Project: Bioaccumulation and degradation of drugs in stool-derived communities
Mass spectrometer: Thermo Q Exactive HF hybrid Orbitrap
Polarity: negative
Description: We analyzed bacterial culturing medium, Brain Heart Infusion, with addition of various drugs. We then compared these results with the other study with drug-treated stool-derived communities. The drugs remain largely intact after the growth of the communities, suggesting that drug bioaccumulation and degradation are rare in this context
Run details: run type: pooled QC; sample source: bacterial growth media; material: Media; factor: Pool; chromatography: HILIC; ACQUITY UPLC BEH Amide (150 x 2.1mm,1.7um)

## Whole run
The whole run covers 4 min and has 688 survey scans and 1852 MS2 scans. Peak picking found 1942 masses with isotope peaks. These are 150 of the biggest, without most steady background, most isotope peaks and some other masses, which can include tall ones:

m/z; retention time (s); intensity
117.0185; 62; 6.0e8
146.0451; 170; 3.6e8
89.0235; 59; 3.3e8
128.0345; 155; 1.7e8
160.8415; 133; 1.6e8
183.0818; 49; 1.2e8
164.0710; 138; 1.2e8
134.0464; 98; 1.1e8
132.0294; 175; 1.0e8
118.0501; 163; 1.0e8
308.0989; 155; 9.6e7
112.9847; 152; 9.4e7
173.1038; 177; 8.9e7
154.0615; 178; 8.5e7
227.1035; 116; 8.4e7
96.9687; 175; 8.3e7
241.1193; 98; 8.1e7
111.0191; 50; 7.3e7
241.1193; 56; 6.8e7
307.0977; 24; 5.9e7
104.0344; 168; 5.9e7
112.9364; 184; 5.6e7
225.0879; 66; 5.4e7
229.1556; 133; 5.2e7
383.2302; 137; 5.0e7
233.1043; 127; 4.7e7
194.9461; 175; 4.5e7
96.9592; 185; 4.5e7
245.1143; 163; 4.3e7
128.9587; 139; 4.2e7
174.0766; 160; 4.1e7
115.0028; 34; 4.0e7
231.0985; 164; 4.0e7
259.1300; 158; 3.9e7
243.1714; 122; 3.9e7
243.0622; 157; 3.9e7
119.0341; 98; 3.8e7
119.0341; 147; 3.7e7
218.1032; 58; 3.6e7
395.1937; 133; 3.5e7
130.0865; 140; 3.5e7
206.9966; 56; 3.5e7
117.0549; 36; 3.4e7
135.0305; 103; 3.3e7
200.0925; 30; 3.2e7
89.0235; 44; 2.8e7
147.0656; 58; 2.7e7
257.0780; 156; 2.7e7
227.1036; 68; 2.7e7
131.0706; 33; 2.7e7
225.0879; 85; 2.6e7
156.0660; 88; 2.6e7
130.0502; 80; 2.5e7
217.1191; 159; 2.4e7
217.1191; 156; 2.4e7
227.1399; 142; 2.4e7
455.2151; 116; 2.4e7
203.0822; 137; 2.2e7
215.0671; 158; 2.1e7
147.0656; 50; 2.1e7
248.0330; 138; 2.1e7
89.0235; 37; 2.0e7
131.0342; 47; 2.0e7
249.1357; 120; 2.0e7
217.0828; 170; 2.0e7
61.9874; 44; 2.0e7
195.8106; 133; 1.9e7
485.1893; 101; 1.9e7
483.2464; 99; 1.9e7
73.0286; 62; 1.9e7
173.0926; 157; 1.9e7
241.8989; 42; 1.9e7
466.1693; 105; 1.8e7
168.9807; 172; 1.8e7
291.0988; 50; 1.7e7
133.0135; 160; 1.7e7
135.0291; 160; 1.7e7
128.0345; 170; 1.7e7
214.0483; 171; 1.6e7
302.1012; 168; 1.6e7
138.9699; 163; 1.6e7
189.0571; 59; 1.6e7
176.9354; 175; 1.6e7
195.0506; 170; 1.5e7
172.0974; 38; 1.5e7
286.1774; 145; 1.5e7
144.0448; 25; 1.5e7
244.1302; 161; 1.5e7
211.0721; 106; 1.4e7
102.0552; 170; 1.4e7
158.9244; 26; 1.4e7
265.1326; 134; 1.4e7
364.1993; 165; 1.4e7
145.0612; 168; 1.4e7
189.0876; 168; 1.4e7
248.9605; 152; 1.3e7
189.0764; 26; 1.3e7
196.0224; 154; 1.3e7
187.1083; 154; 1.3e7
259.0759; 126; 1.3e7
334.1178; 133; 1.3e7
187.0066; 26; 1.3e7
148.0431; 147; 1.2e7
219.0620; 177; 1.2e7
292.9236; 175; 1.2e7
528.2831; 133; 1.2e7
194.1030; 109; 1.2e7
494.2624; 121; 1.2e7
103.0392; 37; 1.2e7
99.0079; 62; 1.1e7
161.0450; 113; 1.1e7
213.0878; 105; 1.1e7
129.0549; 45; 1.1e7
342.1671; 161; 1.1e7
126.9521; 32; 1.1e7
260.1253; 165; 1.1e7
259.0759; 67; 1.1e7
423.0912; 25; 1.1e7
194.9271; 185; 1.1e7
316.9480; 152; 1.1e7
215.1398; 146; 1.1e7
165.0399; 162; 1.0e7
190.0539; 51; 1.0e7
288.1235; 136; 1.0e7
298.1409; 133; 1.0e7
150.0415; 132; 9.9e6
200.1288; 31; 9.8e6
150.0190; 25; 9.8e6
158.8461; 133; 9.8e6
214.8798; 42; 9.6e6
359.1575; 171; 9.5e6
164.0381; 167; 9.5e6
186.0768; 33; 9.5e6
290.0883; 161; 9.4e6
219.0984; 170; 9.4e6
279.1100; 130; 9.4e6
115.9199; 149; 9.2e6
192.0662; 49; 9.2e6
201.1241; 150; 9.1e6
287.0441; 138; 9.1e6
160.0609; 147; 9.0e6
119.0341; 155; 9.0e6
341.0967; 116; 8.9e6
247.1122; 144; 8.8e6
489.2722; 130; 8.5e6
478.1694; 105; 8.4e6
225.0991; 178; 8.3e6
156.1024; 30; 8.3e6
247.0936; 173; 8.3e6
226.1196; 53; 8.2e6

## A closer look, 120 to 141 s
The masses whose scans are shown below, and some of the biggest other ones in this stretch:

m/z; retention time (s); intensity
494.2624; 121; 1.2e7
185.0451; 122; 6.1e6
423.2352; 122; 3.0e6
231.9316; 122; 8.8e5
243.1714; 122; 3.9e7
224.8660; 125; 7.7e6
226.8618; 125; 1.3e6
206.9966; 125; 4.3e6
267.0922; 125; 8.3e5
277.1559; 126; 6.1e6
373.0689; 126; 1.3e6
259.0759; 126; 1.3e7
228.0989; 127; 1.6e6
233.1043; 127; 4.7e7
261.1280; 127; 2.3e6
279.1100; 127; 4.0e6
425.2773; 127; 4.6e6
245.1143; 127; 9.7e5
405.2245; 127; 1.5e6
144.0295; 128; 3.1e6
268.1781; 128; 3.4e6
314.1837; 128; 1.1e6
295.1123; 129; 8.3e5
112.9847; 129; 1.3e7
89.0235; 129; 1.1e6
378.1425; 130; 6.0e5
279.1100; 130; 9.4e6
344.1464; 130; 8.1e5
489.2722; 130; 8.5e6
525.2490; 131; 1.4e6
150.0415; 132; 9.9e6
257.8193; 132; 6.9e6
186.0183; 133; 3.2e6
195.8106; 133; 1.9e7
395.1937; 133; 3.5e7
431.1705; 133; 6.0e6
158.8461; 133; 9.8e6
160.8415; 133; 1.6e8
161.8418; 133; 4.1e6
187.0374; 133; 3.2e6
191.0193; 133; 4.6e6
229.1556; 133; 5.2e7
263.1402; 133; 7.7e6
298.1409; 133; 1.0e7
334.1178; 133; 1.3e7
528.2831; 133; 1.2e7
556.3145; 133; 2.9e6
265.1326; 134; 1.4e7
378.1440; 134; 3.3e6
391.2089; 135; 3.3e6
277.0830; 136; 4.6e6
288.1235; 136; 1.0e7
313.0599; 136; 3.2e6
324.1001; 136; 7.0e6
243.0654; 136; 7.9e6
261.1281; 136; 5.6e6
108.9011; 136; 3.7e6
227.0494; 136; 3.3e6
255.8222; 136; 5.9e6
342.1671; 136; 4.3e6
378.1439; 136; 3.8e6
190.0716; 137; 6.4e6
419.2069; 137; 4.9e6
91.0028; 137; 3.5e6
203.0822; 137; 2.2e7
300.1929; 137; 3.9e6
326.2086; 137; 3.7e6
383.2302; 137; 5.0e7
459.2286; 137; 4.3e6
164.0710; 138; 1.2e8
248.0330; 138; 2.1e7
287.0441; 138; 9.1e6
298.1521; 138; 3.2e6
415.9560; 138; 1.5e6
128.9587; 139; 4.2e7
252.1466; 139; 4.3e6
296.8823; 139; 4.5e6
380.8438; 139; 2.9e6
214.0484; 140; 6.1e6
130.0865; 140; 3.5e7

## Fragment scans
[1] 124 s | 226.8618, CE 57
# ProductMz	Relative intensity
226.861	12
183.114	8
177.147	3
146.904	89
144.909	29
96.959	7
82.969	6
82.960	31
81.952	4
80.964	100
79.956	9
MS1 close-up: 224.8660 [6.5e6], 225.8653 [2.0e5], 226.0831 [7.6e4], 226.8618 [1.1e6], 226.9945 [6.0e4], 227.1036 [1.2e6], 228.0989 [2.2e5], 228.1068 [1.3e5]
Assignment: Reads as inorganic or metal-containing ion. Estimated probability 0.80. The spectrum may be mixed.

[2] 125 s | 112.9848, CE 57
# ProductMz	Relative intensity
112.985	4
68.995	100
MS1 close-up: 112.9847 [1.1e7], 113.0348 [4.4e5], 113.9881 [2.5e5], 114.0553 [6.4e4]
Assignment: [M-H]- of C2HF3O2, probably Trifluoroacetic acid, O=C(O)C(F)(F)F. Estimated probability 0.77. Likely class: Carboxylic acids and derivatives. A better scan would help confirm this.
Assigned peaks:
68.995 CF3- (CO2 lost)
112.985 precursor
Structure candidates for C2HF3O2 [M-H]-, most likely first:
Trifluoroacetic acid, O=C(O)C(F)(F)F 0.77
something else 0.23

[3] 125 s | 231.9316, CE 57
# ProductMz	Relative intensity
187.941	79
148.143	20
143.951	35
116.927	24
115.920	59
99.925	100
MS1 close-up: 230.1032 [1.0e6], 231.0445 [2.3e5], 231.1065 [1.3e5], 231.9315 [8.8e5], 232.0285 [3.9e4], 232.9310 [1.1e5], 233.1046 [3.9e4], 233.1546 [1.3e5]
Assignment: Reads as inorganic or metal-containing ion. Estimated probability 0.80.

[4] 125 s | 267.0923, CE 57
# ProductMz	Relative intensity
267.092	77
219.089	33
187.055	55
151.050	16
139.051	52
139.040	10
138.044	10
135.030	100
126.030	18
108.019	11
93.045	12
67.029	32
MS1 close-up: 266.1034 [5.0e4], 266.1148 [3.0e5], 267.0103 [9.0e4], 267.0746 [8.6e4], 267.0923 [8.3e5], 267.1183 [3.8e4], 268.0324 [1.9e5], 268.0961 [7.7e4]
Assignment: Best ion formula, uncertain: C11H15N4O2S-. Estimated probability 0.58.
Assigned peaks:
67.029 C3H3N2-
93.045 C5H5N2- (C6H10N2O2S lost)
108.019 C4H2N3O- (C7H13NOS lost)
126.030 C4H4N3O2- (C7H11NS lost)
135.030 C5H3N4O- (C6H12OS lost)
139.051 C6H7N2O2- (C5H8N2S lost)
151.050 C7H7N2O2- (C4H8N2S lost)
267.092 precursor
Structure candidates for C11H16N4O2S [M-H]-, most likely first:
CSCCC1NC(=O)C(Cc2cnc[nH]2)NC1=O (in silico) 0.14
something else 0.86

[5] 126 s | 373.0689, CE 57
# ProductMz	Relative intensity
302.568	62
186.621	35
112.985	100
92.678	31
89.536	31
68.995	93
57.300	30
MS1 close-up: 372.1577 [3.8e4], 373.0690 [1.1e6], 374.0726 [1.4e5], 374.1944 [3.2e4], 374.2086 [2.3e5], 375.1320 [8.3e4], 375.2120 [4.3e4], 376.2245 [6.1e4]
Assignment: Tentatively PyroGlu-Met, CSCCC(NC(=O)C1CCC(=O)N1)C(=O)O or a related isomer (C10H16N2O4S, [M+CF3COO]-). Estimated probability 0.66. Likely class: Carboxylic acids and derivatives. Another ion of the same compound would help confirm this.
Assigned peaks:
68.995 CF3-

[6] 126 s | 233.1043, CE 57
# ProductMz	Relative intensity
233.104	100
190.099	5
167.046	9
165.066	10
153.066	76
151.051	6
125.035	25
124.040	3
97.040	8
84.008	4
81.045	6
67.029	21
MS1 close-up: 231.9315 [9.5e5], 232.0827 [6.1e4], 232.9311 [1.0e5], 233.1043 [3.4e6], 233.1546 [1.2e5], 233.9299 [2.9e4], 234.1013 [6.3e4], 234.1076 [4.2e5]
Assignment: C11H14N4O2, [M-H]-: Cyclo(his-pro) or an isomer (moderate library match). c1nc[nH]c1CC1NC(=O)C2CCCN2C1=O.
Assigned peaks:
67.029 C3H3N2- (C8H10N2O2 lost)
81.045 C4H5N2- (C7H8N2O2 lost)
84.008 C3H2NO2- (C8H11N3 lost)
97.040 C4H5N2O- (C7H8N2O lost)
124.040 C6H6NO2- (C5H7N3 lost)
125.035 C5H5N2O2- (C6H8N2 lost)
151.051 C7H7N2O2- (C4H6N2 lost)
153.066 C7H9N2O2- (C4H4N2 lost)
165.066 C8H9N2O2- (C3H4N2 lost)
190.099 C10H12N3O- (HNCO lost)
233.104 precursor

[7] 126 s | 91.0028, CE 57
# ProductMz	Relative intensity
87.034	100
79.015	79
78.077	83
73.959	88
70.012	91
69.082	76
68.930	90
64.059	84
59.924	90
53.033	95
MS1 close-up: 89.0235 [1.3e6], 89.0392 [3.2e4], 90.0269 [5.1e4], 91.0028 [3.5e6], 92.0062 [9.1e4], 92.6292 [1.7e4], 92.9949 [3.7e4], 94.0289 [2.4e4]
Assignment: Reads as inorganic or metal-containing ion. A better scan would help confirm this. Estimated probability 0.78.

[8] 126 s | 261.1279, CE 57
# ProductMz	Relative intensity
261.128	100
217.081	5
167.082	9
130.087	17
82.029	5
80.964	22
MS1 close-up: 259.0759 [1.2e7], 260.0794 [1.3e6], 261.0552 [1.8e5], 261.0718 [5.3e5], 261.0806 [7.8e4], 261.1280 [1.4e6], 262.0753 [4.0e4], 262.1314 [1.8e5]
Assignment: Best ion formula, uncertain: C11H21N2O3S-. Estimated probability 0.64.
Assigned peaks:
80.964 HO3S- (C11H20N2 lost)
82.029 C4H4NO- (C7H17NO2S lost)
130.087 C6H12NO2- (C5H9NOS lost)
167.082 C8H11N2O2-
261.128 precursor
Structure candidates for C11H22N2O3S [M-H]-, most likely first:
methionylisoleucine, CCC(C)C(NC(=O)C(N)CCSC)C(=O)O 0.15
Met-Leu, CSCCC(N)C(=O)NC(CC(C)C)C(=O)O 0.07
something else 0.78

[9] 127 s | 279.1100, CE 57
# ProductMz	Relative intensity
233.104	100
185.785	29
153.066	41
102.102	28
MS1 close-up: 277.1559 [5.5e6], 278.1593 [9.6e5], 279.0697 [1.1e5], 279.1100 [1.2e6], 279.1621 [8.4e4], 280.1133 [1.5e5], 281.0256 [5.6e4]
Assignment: Appears at about the same time as scan 6, and together they fit one molecule, C11H14N4O2, as [M-H]- there and [M+HCOO]- here. The ion is then C12H15N4O4-.
Assigned peaks:
153.066 C7H9N2O2- (C5H6N2O2 lost)
233.104 C11H13N4O2- (CH2O2 lost)

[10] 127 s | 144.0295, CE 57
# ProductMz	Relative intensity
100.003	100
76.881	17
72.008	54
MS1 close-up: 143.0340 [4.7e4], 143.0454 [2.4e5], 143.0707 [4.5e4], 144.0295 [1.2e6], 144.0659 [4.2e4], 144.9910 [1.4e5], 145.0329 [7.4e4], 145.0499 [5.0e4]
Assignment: Ion C5H6NO4-, likely [M-H]- of C5H7NO4; structure open. Estimated probability 0.89.
Assigned peaks:
72.008 C2H2NO2- (C3H4O2 lost)
100.003 C3H2NO3- (C2H4O lost)

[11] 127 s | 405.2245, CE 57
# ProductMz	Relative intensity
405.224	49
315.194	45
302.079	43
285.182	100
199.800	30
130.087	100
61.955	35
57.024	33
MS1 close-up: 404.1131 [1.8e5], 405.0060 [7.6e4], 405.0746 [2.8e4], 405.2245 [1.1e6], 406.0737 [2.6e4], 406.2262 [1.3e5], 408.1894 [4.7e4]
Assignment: Ion C18H33N2O8-, likely [M-H]- of C18H34N2O8; structure open. A better scan would help confirm this. Estimated probability 0.76.
Assigned peaks:
130.087 C6H12NO2-
285.182 C14H25N2O4- (C4H8O4 lost)
405.224 precursor

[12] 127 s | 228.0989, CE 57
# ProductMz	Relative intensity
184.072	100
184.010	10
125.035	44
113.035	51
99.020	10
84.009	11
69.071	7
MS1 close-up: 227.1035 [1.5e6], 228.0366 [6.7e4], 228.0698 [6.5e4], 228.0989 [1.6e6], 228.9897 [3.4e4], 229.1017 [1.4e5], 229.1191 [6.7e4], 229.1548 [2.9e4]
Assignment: Ion C9H14N3O4-, likely [M-H]- of C9H15N3O4; structure open. Estimated probability 0.99.
Assigned peaks:
69.071 C5H9- (C4H5N3O4 lost)
84.009 C3H2NO2- (C6H12N2O2 lost)
99.020 C3H3N2O2- (C6H11NO2 lost)
113.035 C4H5N2O2- (C5H9NO2 lost)
125.035 C5H5N2O2- (C4H9NO2 lost)
Structure candidates for C9H15N3O4 [M-H]-, most likely first:
3-[5-(1-hydroxyethyl)-3,6-dioxopiperazin-2-yl]propanamide, CC(O)C1NC(=O)C(CCC(N)=O)NC1=O (in silico) 0.08
CC1NC(=O)CNC(=O)C(C(C)O)NC1=O (in silico) 0.03
something else 0.89

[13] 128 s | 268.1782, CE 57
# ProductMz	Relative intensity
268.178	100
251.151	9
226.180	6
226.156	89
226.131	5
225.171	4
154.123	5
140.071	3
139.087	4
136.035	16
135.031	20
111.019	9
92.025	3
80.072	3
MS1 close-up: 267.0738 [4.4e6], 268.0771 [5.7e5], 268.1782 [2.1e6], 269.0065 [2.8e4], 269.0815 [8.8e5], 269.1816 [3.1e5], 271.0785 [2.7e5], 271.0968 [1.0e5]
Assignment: Ion C12H22N5O2-, likely [M-H]- of C12H23N5O2; structure open. Estimated probability 0.73.
Assigned peaks:
111.019 C4H3N2O2- (C8H19N3 lost)
135.031 C5H3N4O-
139.087 C7H11N2O- (C5H11N3O lost)
154.123 C9H16NO- (C3H6N4O lost)
225.171 C11H21N4O- (HNCO lost)
226.131 C9H16N5O2- (C3H6 lost)
226.156 C11H20N3O2- (CH2N2 lost)
251.151 C12H19N4O2- (NH3 lost)
268.178 precursor
Structure candidates for C12H23N5O2 [M-H]-, most likely first:
cyclo(L-Leu-Arg), CC(C)CC1NC(=O)C(CCCNC(=N)N)NC1=O 0.31
CCC(C)C1NC(=O)C(CCCNC(=N)N)NC1=O (in silico) 0.04
something else 0.65

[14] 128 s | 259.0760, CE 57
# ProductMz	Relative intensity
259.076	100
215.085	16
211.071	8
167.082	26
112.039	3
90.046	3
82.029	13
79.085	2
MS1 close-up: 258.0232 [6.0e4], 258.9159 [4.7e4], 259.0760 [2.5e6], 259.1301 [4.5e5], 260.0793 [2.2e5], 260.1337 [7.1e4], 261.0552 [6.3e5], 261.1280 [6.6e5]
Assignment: Elutes with scan 5, and the two masses fit one molecule, C10H16N2O4S, as [M+CF3COO]- there and [M-H]- here. Likely PyroGlu-Met, CSCCC(NC(=O)C1CCC(=O)N1)C(=O)O or a close isomer (C10H16N2O4S, [M-H]-). Estimated probability 0.71. Likely class: Carboxylic acids and derivatives.
Assigned peaks:
82.029 C4H4NO- (C6H11NO3S lost)
112.039 C5H6NO2- (C5H9NO2S lost)
167.082 C8H11N2O2- (C2H4O2S lost)
211.071 C9H11N2O4- (CH4S lost)
215.085 C9H15N2O2S- (CO2 lost)
259.076 precursor

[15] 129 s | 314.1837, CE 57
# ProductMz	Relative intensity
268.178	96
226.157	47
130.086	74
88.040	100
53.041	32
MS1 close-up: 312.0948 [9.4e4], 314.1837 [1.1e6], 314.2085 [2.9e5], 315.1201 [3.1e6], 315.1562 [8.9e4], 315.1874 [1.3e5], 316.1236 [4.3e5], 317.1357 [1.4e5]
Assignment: Appears at about the same time as scan 13, and the two masses fit one molecule, C12H23N5O2, as [M-H]- there and [M+HCOO]- here. So this ion is probably C13H24N5O4-.

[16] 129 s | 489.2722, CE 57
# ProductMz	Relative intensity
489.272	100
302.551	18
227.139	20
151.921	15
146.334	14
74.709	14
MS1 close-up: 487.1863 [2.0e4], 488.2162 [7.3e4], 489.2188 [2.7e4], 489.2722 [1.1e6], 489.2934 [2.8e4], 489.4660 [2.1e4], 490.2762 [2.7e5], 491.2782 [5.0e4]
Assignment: Best ion formula, uncertain: C25H37N4O6-. A better scan would help confirm this.

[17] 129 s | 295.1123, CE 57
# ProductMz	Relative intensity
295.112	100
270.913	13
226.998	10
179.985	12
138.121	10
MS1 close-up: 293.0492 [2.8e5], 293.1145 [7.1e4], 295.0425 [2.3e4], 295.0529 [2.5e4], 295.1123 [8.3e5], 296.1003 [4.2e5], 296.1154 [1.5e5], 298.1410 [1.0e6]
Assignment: Best ion formula, uncertain: C14H19N2O3S-.

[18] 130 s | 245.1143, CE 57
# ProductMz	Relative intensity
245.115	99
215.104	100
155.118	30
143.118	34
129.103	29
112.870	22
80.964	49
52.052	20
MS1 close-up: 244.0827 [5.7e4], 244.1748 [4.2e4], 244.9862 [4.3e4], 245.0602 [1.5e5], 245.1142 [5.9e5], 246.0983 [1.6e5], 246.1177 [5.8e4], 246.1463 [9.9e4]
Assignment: Ion C10H17N2O5-, likely [M-H]- of C10H18N2O5; structure open. A better scan would help confirm this. Estimated probability 0.92.
Assigned peaks:
129.103 C6H13N2O- (C4H4O4 lost)
143.118 C7H15N2O- (C3H2O4 lost)
155.118 C8H15N2O- (C2H2O4 lost)
215.104 C9H15N2O4- (CH2O lost)
245.115 precursor
Structure candidates for C10H18N2O5 [M-H]-, most likely first:
CC(=O)NC(CO)C(=O)NC(C(=O)O)C(C)C (in silico) 0.15
something else 0.85

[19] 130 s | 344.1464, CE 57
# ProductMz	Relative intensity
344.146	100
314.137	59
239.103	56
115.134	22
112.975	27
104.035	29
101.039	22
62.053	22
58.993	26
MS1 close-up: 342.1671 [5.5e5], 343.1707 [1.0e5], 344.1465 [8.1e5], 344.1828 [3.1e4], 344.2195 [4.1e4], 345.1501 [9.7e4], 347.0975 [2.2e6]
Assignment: Composition C14H22N3O7-; not identified further. Another ion of the same compound would help confirm this.

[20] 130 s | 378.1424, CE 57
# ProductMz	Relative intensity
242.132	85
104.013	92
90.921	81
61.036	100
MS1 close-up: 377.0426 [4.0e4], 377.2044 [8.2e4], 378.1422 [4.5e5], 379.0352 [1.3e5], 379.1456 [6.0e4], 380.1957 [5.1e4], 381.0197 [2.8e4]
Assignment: Composition C15H25ClN3O6-; not identified further. Another ion of the same compound would help confirm this. Some main peaks are unassigned, so the spectrum may be mixed.

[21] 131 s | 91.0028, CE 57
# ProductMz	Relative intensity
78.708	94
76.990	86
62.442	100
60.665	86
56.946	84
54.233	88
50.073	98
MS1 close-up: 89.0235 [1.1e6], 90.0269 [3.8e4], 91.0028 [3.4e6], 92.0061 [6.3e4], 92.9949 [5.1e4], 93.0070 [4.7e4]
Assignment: Reads as inorganic or metal-containing ion. A better scan would help confirm this. Estimated probability 0.77.

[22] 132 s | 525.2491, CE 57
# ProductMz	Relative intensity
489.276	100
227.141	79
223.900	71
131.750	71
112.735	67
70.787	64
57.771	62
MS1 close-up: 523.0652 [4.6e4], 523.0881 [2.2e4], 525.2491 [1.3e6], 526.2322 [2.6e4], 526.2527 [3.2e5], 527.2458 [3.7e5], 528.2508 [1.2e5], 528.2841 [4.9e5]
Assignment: Composition C25H38ClN4O6-; not identified further. A better scan would help confirm this. Some main peaks are unassigned, so the spectrum may be mixed.

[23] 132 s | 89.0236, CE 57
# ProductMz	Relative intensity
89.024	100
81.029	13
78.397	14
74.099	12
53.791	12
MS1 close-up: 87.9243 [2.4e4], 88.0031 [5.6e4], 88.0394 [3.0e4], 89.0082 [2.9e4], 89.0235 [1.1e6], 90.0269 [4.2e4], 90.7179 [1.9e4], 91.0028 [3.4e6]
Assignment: Composition C3H5O3-; not identified further. A better scan would help confirm this.

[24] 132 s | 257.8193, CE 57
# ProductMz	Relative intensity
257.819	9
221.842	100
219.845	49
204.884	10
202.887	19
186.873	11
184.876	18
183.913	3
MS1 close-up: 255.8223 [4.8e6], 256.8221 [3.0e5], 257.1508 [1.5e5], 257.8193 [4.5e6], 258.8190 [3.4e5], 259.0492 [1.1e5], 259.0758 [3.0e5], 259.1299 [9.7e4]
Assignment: Reads as inorganic or metal-containing ion. Estimated probability 0.80.

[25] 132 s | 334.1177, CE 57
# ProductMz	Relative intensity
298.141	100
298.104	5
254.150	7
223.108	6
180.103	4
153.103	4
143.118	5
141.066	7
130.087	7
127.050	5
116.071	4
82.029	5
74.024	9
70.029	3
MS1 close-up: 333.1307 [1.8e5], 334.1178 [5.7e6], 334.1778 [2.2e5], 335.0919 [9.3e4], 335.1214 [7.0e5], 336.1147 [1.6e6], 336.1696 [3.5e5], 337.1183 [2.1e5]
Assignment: Ion C13H21ClN3O5-, likely [M+Cl]- of C13H21N3O5; structure open. Estimated probability 0.79.
Assigned peaks:
74.024 C2H4NO2-
82.029 C4H4NO-
127.050 C5H7N2O2-
130.087 C6H12NO2-
141.066 C6H9N2O2- (C7H12ClNO3 lost)
143.118 C7H15N2O- (C6H6ClNO4 lost)
153.103 C8H13N2O- (C5H8ClNO4 lost)
180.103 C10H14NO2- (C3H7ClN2O3 lost)
254.150 C12H20N3O3- (CHClO2 lost)
298.141 C13H20N3O5- (HCl lost)
Structure candidates for C13H21N3O5 [M+Cl]-, most likely first:
CC(C)CC(NC(=O)C1CCC(=O)N1)C(=O)NCC(=O)O (in silico) 0.14
CCC(C)C(NC(=O)C1CCC(=O)N1)C(=O)NCC(=O)O (in silico) 0.05
something else 0.81

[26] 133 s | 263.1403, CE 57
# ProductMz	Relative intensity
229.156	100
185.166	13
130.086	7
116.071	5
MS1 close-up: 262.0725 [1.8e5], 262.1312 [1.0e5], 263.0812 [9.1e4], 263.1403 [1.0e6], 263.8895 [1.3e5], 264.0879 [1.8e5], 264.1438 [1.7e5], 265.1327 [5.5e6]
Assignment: Composition C14H19N2O3-; not identified further. A better scan would help confirm this. Some main peaks are unassigned, so the spectrum may be mixed.

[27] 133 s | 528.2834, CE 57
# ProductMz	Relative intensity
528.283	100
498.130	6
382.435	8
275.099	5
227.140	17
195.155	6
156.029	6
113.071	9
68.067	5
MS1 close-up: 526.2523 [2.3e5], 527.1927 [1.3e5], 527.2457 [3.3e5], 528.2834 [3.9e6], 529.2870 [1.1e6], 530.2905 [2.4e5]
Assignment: Ion C27H38N5O6-, likely [M-H]- of C27H39N5O6; structure open. A better scan would help confirm this. Estimated probability 0.93.
Assigned peaks:
113.071 C5H9N2O-
227.140 C11H19N2O3-
275.099 C9H15N4O6-
528.283 precursor
Structure candidates for C27H39N5O6 [M-H]-, most likely first:
CC(C)CC(NC(=O)C1CCCN1C(=O)C(Cc1ccccc1)NC(=O)C1CCCN1C(=O)CN)C(=O)O 0.15
CCC(C)C(NC(=O)C1CCCN1C(=O)C(Cc1ccccc1)NC(=O)C1CCCN1C(=O)CN)C(=O)O 0.08
something else 0.77

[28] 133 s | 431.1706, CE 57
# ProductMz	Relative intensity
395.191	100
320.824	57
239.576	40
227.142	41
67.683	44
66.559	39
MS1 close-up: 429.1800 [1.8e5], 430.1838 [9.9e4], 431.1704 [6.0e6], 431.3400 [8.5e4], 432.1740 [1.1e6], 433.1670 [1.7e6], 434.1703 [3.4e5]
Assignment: Composition C18H28ClN4O6-; not identified further. Another ion of the same compound would help confirm this. Some main peaks are unassigned, so the spectrum may be mixed.

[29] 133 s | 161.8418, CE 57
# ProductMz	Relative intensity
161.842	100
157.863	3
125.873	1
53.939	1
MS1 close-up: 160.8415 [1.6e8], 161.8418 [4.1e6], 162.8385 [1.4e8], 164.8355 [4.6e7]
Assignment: Reads as inorganic or metal-containing ion. A better scan would help confirm this. Estimated probability 0.78.

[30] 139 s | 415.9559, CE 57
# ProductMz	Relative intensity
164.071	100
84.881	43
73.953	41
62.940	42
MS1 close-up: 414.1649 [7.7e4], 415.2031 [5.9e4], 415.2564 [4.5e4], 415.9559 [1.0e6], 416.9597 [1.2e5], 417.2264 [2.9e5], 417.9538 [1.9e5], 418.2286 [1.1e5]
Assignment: Reads as inorganic or metal-containing ion. Estimated probability 0.65.

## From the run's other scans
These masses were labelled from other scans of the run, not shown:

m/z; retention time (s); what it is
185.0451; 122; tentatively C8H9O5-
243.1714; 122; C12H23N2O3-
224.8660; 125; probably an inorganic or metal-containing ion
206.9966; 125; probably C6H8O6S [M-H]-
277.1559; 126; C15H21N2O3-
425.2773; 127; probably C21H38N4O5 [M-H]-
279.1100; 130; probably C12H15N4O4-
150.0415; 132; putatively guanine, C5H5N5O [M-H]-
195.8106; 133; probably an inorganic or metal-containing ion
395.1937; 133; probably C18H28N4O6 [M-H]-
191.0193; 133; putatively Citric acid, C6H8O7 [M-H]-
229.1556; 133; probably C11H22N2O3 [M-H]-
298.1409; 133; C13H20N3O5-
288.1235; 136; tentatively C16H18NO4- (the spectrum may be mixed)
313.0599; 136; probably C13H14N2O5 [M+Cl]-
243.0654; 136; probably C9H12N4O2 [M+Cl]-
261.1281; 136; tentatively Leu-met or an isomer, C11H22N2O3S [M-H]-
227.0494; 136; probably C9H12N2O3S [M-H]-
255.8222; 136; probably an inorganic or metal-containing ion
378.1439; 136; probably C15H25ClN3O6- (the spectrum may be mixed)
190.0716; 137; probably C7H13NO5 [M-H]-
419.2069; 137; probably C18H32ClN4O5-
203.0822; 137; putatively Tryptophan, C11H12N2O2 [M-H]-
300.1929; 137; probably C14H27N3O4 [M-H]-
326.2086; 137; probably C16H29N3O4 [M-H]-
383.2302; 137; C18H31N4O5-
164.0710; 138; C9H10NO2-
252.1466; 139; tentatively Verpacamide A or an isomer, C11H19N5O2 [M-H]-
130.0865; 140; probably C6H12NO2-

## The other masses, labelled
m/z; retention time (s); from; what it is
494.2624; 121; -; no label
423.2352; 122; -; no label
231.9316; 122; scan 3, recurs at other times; probably an inorganic or metal-containing ion (perhaps background, or a peak's tail)
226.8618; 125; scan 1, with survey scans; probably an isotope peak of 224.8660
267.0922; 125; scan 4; tentatively C11H15N4O2S-
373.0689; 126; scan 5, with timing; probably [M+CF3COO]- of the molecule that gives 259.0759 (likely PyroGlu-Met or an isomer)
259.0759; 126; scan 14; likely PyroGlu-Met or an isomer, C10H16N2O4S [M-H]-
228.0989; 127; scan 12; probably C9H15N3O4 [M-H]-
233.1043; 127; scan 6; tentatively Cyclo(his-pro) or an isomer, C11H14N4O2 [M-H]-
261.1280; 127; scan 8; tentatively C11H21N2O3S-
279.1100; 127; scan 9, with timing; probably [M+HCOO]- of the molecule that gives 233.1043 (tentatively Cyclo(his-pro) or an isomer)
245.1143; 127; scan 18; probably C10H18N2O5 [M-H]-
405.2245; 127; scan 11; probably C18H34N2O8 [M-H]-
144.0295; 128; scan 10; probably C5H7NO4 [M-H]-
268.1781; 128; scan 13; probably C12H23N5O2 [M-H]-
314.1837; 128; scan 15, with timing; probably [M+HCOO]- of the molecule that gives 268.1781 (C12H23N5O2)
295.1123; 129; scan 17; tentatively C14H19N2O3S-
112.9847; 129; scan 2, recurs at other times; likely Trifluoroacetic acid, C2HF3O2 [M-H]-, usually a lab contaminant (perhaps background, or a peak's tail)
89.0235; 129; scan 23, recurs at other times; probably C3H5O3- (perhaps background, or a peak's tail)
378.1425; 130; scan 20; probably C15H25ClN3O6- (the spectrum may be mixed)
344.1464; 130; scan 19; probably C14H22N3O7-
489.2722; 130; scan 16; tentatively C25H37N4O6-
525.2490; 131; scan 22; probably C25H38ClN4O6- (the spectrum may be mixed)
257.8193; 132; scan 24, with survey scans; probably an isotope peak of 255.8223
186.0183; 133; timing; probably [M+Cl]- of the molecule that gives 150.0415 (putatively guanine)
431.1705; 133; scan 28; probably C18H28ClN4O6- (the spectrum may be mixed)
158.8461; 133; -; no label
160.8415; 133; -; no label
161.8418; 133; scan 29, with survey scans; probably an isotope peak of 160.8415
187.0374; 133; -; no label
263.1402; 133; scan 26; probably C14H19N2O3- (the spectrum may be mixed)
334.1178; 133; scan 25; probably C13H21N3O5 [M+Cl]-
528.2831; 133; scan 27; probably C27H39N5O6 [M-H]-
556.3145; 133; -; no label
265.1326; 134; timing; probably [M+Cl]- of the molecule that gives 229.1556 (C11H22N2O3)
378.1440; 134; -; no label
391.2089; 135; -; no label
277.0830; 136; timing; probably [M-H]- of the molecule that gives 313.0599 (C13H14N2O5)
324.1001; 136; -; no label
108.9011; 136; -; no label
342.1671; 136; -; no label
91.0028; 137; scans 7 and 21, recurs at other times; probably an inorganic or metal-containing ion (perhaps background, or a peak's tail)
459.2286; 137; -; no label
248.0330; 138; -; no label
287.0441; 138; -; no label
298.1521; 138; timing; probably [M+HCOO]- of the molecule that gives 252.1466 (tentatively Verpacamide A or an isomer)
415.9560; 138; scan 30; probably an inorganic or metal-containing ion
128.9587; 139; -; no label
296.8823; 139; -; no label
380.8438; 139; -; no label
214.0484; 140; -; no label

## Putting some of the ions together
- At 126 s, 2 masses probably come from one molecule, likely PyroGlu-Met or an isomer (C10H16N2O4S): 259.0759 [M-H]- and 373.0689 [M+CF3COO]-.
- At 127 s, 2 masses probably come from one molecule, tentatively Cyclo(his-pro) or an isomer (C11H14N4O2): 233.1043 [M-H]- and 279.1100 [M+HCOO]-.
- At 128 s, 2 masses probably come from one molecule, C12H23N5O2: 268.1781 [M-H]- and 314.1837 [M+HCOO]-.
- At 132 s, 2 masses probably come from one molecule, putatively guanine (C5H5N5O): 150.0415 [M-H]- and 186.0183 [M+Cl]-.
- At 133 s, 2 masses probably come from one molecule, C11H22N2O3: 229.1556 [M-H]- and 265.1326 [M+Cl]-.
- At 136 s, 2 masses probably come from one molecule, C13H14N2O5: 313.0599 [M+Cl]- and 277.0830 [M-H]-.
- At 139 s, 2 masses probably come from one molecule, tentatively Verpacamide A or an isomer (C11H19N5O2): 252.1466 [M-H]- and 298.1521 [M+HCOO]-.